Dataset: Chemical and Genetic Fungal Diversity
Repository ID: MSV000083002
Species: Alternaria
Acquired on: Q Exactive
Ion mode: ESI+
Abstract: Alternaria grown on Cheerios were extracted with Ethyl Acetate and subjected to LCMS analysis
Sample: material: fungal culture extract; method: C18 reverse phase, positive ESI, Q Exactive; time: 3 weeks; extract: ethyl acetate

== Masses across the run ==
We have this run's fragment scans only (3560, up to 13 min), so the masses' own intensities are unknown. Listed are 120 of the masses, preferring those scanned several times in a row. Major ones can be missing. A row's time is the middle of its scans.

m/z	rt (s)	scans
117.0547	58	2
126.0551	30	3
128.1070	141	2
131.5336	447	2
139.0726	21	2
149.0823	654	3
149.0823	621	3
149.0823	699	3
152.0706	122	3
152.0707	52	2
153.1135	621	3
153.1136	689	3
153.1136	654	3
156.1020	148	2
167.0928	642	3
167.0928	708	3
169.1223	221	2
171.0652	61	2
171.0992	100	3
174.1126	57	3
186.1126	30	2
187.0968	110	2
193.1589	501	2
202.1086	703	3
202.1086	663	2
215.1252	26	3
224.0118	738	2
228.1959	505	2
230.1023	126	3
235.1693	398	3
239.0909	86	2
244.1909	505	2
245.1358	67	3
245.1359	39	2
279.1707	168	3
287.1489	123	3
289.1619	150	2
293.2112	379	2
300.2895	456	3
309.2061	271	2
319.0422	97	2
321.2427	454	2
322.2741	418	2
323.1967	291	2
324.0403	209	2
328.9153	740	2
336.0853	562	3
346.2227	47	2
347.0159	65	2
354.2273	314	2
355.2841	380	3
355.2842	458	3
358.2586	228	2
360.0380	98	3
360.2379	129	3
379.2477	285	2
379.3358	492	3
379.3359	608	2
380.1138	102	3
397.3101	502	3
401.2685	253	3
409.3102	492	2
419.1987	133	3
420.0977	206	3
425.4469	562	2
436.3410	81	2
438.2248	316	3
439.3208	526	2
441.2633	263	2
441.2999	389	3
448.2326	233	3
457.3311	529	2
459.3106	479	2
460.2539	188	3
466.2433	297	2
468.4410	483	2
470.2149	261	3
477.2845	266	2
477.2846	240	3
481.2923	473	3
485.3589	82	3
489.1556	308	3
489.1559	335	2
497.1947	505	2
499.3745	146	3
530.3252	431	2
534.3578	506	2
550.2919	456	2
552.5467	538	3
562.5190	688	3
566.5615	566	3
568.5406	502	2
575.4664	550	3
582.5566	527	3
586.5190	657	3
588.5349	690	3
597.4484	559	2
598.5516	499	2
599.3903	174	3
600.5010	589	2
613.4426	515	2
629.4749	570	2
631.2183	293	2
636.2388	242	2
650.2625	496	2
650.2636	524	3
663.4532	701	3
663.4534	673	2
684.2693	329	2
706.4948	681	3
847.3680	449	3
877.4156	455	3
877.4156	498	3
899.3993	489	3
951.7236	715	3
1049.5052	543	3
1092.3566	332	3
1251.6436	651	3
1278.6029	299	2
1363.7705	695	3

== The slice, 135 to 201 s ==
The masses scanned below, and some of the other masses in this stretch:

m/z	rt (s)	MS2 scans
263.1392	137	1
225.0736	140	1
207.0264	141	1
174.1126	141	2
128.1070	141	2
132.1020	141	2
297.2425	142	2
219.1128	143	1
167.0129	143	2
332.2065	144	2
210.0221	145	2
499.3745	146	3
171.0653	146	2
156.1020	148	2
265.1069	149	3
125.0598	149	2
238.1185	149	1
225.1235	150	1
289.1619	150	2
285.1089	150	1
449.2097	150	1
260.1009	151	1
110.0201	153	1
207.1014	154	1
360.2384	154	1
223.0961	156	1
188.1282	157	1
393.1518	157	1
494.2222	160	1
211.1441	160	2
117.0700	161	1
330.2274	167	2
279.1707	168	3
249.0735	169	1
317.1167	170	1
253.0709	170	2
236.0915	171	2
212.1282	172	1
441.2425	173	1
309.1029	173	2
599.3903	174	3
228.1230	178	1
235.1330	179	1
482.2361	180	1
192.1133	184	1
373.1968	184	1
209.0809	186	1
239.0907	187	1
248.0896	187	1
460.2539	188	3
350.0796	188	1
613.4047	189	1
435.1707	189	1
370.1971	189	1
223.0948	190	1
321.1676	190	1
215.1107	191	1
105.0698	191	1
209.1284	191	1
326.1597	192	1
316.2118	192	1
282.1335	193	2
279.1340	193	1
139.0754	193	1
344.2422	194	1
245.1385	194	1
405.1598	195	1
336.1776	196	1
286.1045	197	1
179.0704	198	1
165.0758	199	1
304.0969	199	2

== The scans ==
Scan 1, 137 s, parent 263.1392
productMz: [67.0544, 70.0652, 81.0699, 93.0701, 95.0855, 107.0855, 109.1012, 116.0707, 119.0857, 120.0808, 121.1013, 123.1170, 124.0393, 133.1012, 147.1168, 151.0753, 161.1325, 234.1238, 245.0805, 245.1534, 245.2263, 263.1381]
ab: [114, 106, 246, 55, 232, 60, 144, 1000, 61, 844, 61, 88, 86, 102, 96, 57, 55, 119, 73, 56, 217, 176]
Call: Tentative composition C14H19N2O3+. Confidence 0.59. Likely class: Carboxylic acids and derivatives.

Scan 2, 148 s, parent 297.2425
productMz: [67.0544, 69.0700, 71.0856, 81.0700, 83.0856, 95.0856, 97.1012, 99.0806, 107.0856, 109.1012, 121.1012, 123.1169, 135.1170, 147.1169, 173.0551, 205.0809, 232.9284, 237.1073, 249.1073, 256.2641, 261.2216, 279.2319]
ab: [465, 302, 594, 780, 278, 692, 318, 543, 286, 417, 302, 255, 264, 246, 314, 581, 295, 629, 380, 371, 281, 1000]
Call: Losses from the precursor: H2O to 279.2319, 2 H2O to 261.2216. Fragments with one fitting formula: 99.0806 C6H11O+, 95.0856 C7H11+, 81.0700 C6H9+, 71.0856 C5H11+, 67.0544 C5H7+. Formula: undetermined. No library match.

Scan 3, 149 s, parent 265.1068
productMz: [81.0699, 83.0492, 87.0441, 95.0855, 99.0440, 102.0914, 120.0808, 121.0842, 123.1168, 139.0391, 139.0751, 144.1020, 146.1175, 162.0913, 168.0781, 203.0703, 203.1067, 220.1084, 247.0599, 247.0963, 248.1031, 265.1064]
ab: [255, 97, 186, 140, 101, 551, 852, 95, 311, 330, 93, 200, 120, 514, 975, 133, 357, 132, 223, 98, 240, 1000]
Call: Losses from the precursor: H2O to 247.0963. Fragments with one fitting formula: 139.0391 C7H7O3+, 123.1168 C9H15+, 120.0808 C8H10N+, 102.0914 C5H12NO+, 81.0699 C6H9+. Formula: undetermined. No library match.

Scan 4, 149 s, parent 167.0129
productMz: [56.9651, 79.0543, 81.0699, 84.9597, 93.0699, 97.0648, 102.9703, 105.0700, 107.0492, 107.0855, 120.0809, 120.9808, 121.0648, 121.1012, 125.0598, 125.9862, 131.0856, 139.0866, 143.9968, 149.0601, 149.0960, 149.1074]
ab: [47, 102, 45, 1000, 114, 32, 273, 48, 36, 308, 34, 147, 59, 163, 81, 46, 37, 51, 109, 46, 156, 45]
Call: Reads as inorganic or metal-containing ion. This scan alone may not settle the call. Confidence 0.78.

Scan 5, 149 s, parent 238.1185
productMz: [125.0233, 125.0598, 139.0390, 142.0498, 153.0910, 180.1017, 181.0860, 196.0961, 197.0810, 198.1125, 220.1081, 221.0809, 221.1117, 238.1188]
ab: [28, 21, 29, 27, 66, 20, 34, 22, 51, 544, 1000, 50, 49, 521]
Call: Losses from the precursor: H2O to 220.1081. Tentative composition C11H16N3O3+. This scan alone may not settle the call. Confidence 0.76.

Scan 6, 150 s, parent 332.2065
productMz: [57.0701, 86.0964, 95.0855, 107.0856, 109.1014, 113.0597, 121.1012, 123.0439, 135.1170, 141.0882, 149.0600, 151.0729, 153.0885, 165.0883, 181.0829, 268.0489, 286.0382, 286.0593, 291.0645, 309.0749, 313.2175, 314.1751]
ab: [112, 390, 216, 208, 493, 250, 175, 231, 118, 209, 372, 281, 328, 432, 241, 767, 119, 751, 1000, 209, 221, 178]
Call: Tentative composition C16H30NO6+. This scan alone may not settle the call. Much of the strong signal is not assigned to this ion.

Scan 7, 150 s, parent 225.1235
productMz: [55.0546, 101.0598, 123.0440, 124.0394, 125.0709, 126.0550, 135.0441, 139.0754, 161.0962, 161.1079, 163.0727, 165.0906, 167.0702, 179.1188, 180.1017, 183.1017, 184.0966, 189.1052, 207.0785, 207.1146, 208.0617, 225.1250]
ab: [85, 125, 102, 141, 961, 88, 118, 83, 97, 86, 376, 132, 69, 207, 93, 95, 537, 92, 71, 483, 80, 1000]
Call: Losses from the precursor: CH2O2 to 179.1188. Fragments with one fitting formula: 126.0550 C6H8NO2+, 125.0709 C6H9N2O+, 124.0394 C6H6NO2+, 123.0440 C7H7O2+, 101.0598 C5H9O2+. Formula: undetermined. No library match.

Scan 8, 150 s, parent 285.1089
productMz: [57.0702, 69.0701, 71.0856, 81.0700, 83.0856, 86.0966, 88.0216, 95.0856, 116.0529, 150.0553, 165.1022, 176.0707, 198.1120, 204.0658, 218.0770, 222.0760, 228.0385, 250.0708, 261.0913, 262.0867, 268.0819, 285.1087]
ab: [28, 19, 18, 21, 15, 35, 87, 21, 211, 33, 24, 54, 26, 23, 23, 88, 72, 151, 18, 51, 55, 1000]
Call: Losses from the precursor: NH3 to 268.0819, H2O + NH3 to 250.0708. Fragments with one fitting formula: 165.1022 C9H13N2O+, 95.0856 C7H11+, 86.0966 C5H12N+, 81.0700 C6H9+, 57.0702 C4H9+. Formula: undetermined. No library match.

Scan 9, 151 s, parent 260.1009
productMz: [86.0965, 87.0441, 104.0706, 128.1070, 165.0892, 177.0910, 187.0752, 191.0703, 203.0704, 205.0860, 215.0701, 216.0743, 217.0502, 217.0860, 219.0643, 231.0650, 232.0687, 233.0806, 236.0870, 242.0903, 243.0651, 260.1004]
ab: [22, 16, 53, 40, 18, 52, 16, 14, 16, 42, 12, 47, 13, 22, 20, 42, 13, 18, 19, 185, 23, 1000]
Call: Losses from the precursor: H2O to 242.0903. Fragments with one fitting formula: 128.1070 C7H14NO+, 104.0706 C4H10NO2+, 87.0441 C4H7O2+, 86.0965 C5H12N+. Candidate ion formulas, none certain: C11H15N3NaO3+ 0.09; C6H19N3O6P+ 0.09. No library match.

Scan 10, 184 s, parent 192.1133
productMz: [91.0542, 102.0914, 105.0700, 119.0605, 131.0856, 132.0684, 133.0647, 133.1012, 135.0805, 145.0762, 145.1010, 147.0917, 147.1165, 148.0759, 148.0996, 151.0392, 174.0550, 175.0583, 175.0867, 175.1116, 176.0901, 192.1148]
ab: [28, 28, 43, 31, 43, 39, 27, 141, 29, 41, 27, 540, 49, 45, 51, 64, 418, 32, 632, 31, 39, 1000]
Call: Losses from the precursor: NH3 to 175.0867, CH3NO to 147.0917. Fragments with one fitting formula: 147.1165 C11H15+, 147.0917 C9H11N2+, 133.1012 C10H13+, 131.0856 C10H11+, 105.0700 C8H9+. Formula: undetermined. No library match.

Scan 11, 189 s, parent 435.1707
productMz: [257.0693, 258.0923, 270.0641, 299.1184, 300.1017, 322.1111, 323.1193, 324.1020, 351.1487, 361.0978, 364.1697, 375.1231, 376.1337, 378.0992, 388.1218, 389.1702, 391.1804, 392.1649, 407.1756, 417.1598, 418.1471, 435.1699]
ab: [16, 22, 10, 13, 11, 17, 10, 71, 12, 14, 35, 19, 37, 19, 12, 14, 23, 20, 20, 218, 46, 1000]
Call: Losses from the precursor: H2O to 417.1598, CO2 to 391.1804. Likely formula C28H22N2O3 ([M+H]+, ion C28H23N2O3+). Confidence 0.76.

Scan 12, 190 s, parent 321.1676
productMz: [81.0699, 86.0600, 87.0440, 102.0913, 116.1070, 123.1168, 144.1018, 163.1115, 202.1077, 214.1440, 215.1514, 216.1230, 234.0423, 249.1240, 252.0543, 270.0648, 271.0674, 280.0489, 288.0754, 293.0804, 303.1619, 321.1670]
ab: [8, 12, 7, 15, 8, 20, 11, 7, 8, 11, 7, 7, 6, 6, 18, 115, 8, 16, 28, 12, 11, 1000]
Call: Tentative composition C16H26NaO5+. This scan alone may not settle the call.

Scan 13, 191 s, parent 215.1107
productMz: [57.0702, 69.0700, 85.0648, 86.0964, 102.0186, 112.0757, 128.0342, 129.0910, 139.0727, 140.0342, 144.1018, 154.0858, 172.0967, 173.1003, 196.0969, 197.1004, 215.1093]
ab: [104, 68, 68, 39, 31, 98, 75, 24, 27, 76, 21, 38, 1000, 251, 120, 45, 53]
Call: Likely formula C10H15NO4 ([M+H]+, ion C10H16NO4+). The selected precursor is its M+1 isotope peak. Confidence 0.88.

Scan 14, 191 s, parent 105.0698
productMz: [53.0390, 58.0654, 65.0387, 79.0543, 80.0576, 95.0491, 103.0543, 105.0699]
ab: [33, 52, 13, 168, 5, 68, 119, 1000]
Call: Composition C8H9+; not identified further.

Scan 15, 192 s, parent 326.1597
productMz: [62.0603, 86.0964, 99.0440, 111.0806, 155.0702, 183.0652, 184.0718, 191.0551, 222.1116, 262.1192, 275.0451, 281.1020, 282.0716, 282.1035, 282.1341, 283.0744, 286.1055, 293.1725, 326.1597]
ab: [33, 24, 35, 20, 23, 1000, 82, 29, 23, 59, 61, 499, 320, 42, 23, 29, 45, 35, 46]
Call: Losses from the precursor: C2H7N to 281.1020. Likely formula C16H20O6 ([M+NH4]+, ion C16H24NO6+). Confidence 0.84.

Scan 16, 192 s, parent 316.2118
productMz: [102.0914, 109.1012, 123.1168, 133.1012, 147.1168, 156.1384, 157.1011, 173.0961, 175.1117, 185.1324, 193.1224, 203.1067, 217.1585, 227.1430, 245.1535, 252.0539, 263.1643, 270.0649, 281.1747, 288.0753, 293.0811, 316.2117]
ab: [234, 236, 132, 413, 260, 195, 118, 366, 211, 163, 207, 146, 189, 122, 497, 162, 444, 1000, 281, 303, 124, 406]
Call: Losses from the precursor: H2O + NH3 to 281.1747. Composition C16H30NO5+; not identified further. Confidence 0.91.

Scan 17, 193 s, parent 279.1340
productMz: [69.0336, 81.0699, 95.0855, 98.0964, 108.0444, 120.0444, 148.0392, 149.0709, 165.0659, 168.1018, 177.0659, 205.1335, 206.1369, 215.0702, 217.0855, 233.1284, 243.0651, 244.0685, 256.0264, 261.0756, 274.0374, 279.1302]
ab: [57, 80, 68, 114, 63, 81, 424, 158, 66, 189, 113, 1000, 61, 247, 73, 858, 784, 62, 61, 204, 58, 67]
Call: Losses from the precursor: CH2O2 to 233.1284, C2H2O3 to 205.1335. Tentative composition C14H19N2O4+. Confidence 0.69.

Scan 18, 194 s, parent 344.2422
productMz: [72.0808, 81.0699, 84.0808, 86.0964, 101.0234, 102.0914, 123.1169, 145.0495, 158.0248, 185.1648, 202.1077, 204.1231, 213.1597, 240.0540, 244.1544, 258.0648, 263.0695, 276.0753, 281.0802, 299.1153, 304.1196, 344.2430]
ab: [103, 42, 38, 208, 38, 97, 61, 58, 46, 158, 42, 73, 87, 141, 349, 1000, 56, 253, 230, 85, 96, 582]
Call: Tentative composition C18H34NO5+. This scan alone may not settle the call. Much of the strong signal is not assigned to this ion.

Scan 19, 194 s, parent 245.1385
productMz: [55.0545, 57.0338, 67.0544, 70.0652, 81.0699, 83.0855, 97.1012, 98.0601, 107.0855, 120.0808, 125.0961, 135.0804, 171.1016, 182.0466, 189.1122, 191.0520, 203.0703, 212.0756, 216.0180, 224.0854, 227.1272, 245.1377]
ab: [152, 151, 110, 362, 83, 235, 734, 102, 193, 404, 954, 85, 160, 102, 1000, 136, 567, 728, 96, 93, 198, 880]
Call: Losses from the precursor: H2O to 227.1272, C6H10O5 to 83.0855. Fragments with one fitting formula: 125.0961 C8H13O+, 120.0808 C8H10N+, 97.1012 C7H13+, 83.0855 C6H11+, 70.0652 C4H8N+. Formula: undetermined. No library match.

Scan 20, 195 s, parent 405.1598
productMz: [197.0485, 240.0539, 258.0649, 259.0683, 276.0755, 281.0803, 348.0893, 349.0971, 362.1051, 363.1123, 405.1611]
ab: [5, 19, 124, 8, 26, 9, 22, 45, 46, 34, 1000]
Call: Losses from the precursor: C3H6 to 363.1123, C4H8 to 349.0971. Formula: undetermined. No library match.

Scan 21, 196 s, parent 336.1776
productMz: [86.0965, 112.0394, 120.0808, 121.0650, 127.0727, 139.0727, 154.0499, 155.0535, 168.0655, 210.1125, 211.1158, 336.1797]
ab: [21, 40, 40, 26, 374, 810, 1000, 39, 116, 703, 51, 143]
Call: Fragments with one fitting formula: 168.0655 C8H10NO3+, 154.0499 C7H8NO3+. Candidate ion formulas, none certain: C16H27NNaO5+ 0.10. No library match.

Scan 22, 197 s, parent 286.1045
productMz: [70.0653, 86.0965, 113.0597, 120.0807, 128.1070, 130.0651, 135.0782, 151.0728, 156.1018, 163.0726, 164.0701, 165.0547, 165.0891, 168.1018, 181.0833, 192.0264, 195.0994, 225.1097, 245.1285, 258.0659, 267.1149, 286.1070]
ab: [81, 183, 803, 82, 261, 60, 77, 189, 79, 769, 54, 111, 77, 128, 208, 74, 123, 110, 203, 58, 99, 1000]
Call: Fragments with one fitting formula: 128.1070 C7H14NO+, 120.0807 C8H10N+, 113.0597 C6H9O2+, 86.0965 C5H12N+, 70.0653 C4H8N+. Formula: undetermined. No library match.

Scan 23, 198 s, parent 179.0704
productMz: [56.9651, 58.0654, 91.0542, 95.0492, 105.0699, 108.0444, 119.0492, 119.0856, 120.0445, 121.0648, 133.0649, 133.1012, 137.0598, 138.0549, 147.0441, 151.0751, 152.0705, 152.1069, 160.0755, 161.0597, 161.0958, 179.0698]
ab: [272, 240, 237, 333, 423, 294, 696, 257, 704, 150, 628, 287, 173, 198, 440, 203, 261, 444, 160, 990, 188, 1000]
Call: Losses from the precursor: H2O to 161.0597, CH4O to 147.0441, CH2O2 to 133.0649, C2H4O2 to 119.0492. Likely formula C10H10O3 ([M+H]+, ion C10H11O3+). Confidence 0.86.

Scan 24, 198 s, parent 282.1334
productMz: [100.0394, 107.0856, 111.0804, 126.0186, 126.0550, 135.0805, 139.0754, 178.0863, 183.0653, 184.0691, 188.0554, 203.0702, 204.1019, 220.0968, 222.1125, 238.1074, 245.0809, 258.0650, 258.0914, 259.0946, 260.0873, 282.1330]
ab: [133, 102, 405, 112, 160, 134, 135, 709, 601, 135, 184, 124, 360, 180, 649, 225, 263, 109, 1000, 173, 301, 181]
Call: Losses from the precursor: C2H4O2 to 222.1125. Likely formula C14H19NO5 ([M+H]+, ion C14H20NO5+). Confidence 0.94.

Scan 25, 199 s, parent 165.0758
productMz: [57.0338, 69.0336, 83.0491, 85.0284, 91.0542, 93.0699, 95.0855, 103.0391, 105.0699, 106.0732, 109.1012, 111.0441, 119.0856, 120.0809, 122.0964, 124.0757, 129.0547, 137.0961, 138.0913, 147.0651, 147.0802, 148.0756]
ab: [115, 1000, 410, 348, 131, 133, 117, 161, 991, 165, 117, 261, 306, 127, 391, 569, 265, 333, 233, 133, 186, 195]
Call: Losses from the precursor: H2O to 147.0651, 2 H2O to 129.0547, 3 H2O to 111.0441. Fragments with one fitting formula: 147.0651 C6H11O4+, 103.0391 C4H7O3+, 95.0855 C7H11+, 57.0338 C3H5O+. Formula: undetermined. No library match.

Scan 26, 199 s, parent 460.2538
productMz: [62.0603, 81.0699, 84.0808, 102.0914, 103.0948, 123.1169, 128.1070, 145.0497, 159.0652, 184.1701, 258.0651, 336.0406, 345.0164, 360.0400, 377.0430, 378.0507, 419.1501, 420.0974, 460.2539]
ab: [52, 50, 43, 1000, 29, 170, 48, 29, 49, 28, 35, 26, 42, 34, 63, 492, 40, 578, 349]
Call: Likely formula C22H37NO9 ([M+H]+, ion C22H38NO9+). This scan alone may not settle the call. Confidence 0.73.
Chance of each structure for C22H37NO9 [M+H]+: COC(=O)CCC(=O)OCCOC(=O)CCC(=O)OCCN1C(C)(C)CC(O)CC1(C)C (in silico) (0.13); something else (0.87)

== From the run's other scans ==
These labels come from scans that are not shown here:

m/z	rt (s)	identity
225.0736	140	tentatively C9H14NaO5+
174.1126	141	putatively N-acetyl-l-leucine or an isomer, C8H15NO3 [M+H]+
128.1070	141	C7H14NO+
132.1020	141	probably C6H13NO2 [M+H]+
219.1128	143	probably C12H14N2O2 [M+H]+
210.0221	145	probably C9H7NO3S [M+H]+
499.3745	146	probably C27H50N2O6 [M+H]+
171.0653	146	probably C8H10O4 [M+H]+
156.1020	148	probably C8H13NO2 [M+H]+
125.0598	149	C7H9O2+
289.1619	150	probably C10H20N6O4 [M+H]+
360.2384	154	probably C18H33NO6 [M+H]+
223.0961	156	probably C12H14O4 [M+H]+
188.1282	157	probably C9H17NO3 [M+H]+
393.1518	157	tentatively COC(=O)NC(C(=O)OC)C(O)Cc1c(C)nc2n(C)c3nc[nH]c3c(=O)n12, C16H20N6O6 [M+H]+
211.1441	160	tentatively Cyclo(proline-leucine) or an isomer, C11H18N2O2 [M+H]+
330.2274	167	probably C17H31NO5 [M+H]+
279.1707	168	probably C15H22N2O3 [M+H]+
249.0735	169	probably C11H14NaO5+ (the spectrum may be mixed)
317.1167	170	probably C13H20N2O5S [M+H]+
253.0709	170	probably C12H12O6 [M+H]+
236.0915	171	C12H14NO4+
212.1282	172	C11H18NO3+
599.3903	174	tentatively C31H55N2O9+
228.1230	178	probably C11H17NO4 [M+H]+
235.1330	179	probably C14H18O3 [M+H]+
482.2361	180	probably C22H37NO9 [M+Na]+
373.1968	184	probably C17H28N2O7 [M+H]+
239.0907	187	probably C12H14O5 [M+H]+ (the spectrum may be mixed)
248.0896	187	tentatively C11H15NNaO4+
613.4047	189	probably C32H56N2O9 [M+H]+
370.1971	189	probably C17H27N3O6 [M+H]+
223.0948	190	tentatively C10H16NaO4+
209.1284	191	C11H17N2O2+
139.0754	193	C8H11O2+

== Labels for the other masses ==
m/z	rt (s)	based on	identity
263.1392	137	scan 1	tentatively C14H19N2O3+
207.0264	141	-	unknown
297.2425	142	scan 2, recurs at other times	unknown (perhaps background, or a peak's tail)
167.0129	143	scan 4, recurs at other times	probably an inorganic or metal-containing ion (perhaps background, or a peak's tail)
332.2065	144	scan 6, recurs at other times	tentatively C16H30NO6+ (the spectrum may be mixed) (perhaps background, or a peak's tail)
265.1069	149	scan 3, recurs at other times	unknown (perhaps background, or a peak's tail)
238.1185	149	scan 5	tentatively C11H16N3O3+
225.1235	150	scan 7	unknown
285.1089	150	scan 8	unknown
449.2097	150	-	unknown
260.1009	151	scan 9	unknown
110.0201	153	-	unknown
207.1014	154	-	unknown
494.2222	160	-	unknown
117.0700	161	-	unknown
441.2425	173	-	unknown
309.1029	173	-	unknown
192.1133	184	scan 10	unknown
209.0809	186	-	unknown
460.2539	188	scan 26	probably C22H37NO9 [M+H]+
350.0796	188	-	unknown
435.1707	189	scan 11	probably C28H22N2O3 [M+H]+
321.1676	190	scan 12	tentatively C16H26NaO5+
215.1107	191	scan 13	perhaps an isotope peak of C10H16NO4+
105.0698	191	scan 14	probably C8H9+
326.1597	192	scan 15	probably C16H20O6 [M+NH4]+
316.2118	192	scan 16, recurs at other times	C16H30NO5+ (perhaps background, or a peak's tail)
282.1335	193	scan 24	probably C14H19NO5 [M+H]+
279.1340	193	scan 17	tentatively C14H19N2O4+
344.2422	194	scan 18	tentatively C18H34NO5+ (the spectrum may be mixed)
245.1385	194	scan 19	unknown
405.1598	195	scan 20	unknown
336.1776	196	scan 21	unknown
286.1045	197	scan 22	unknown
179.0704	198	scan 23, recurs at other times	probably C10H10O3 [M+H]+ (perhaps background, or a peak's tail)
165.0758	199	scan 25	unknown
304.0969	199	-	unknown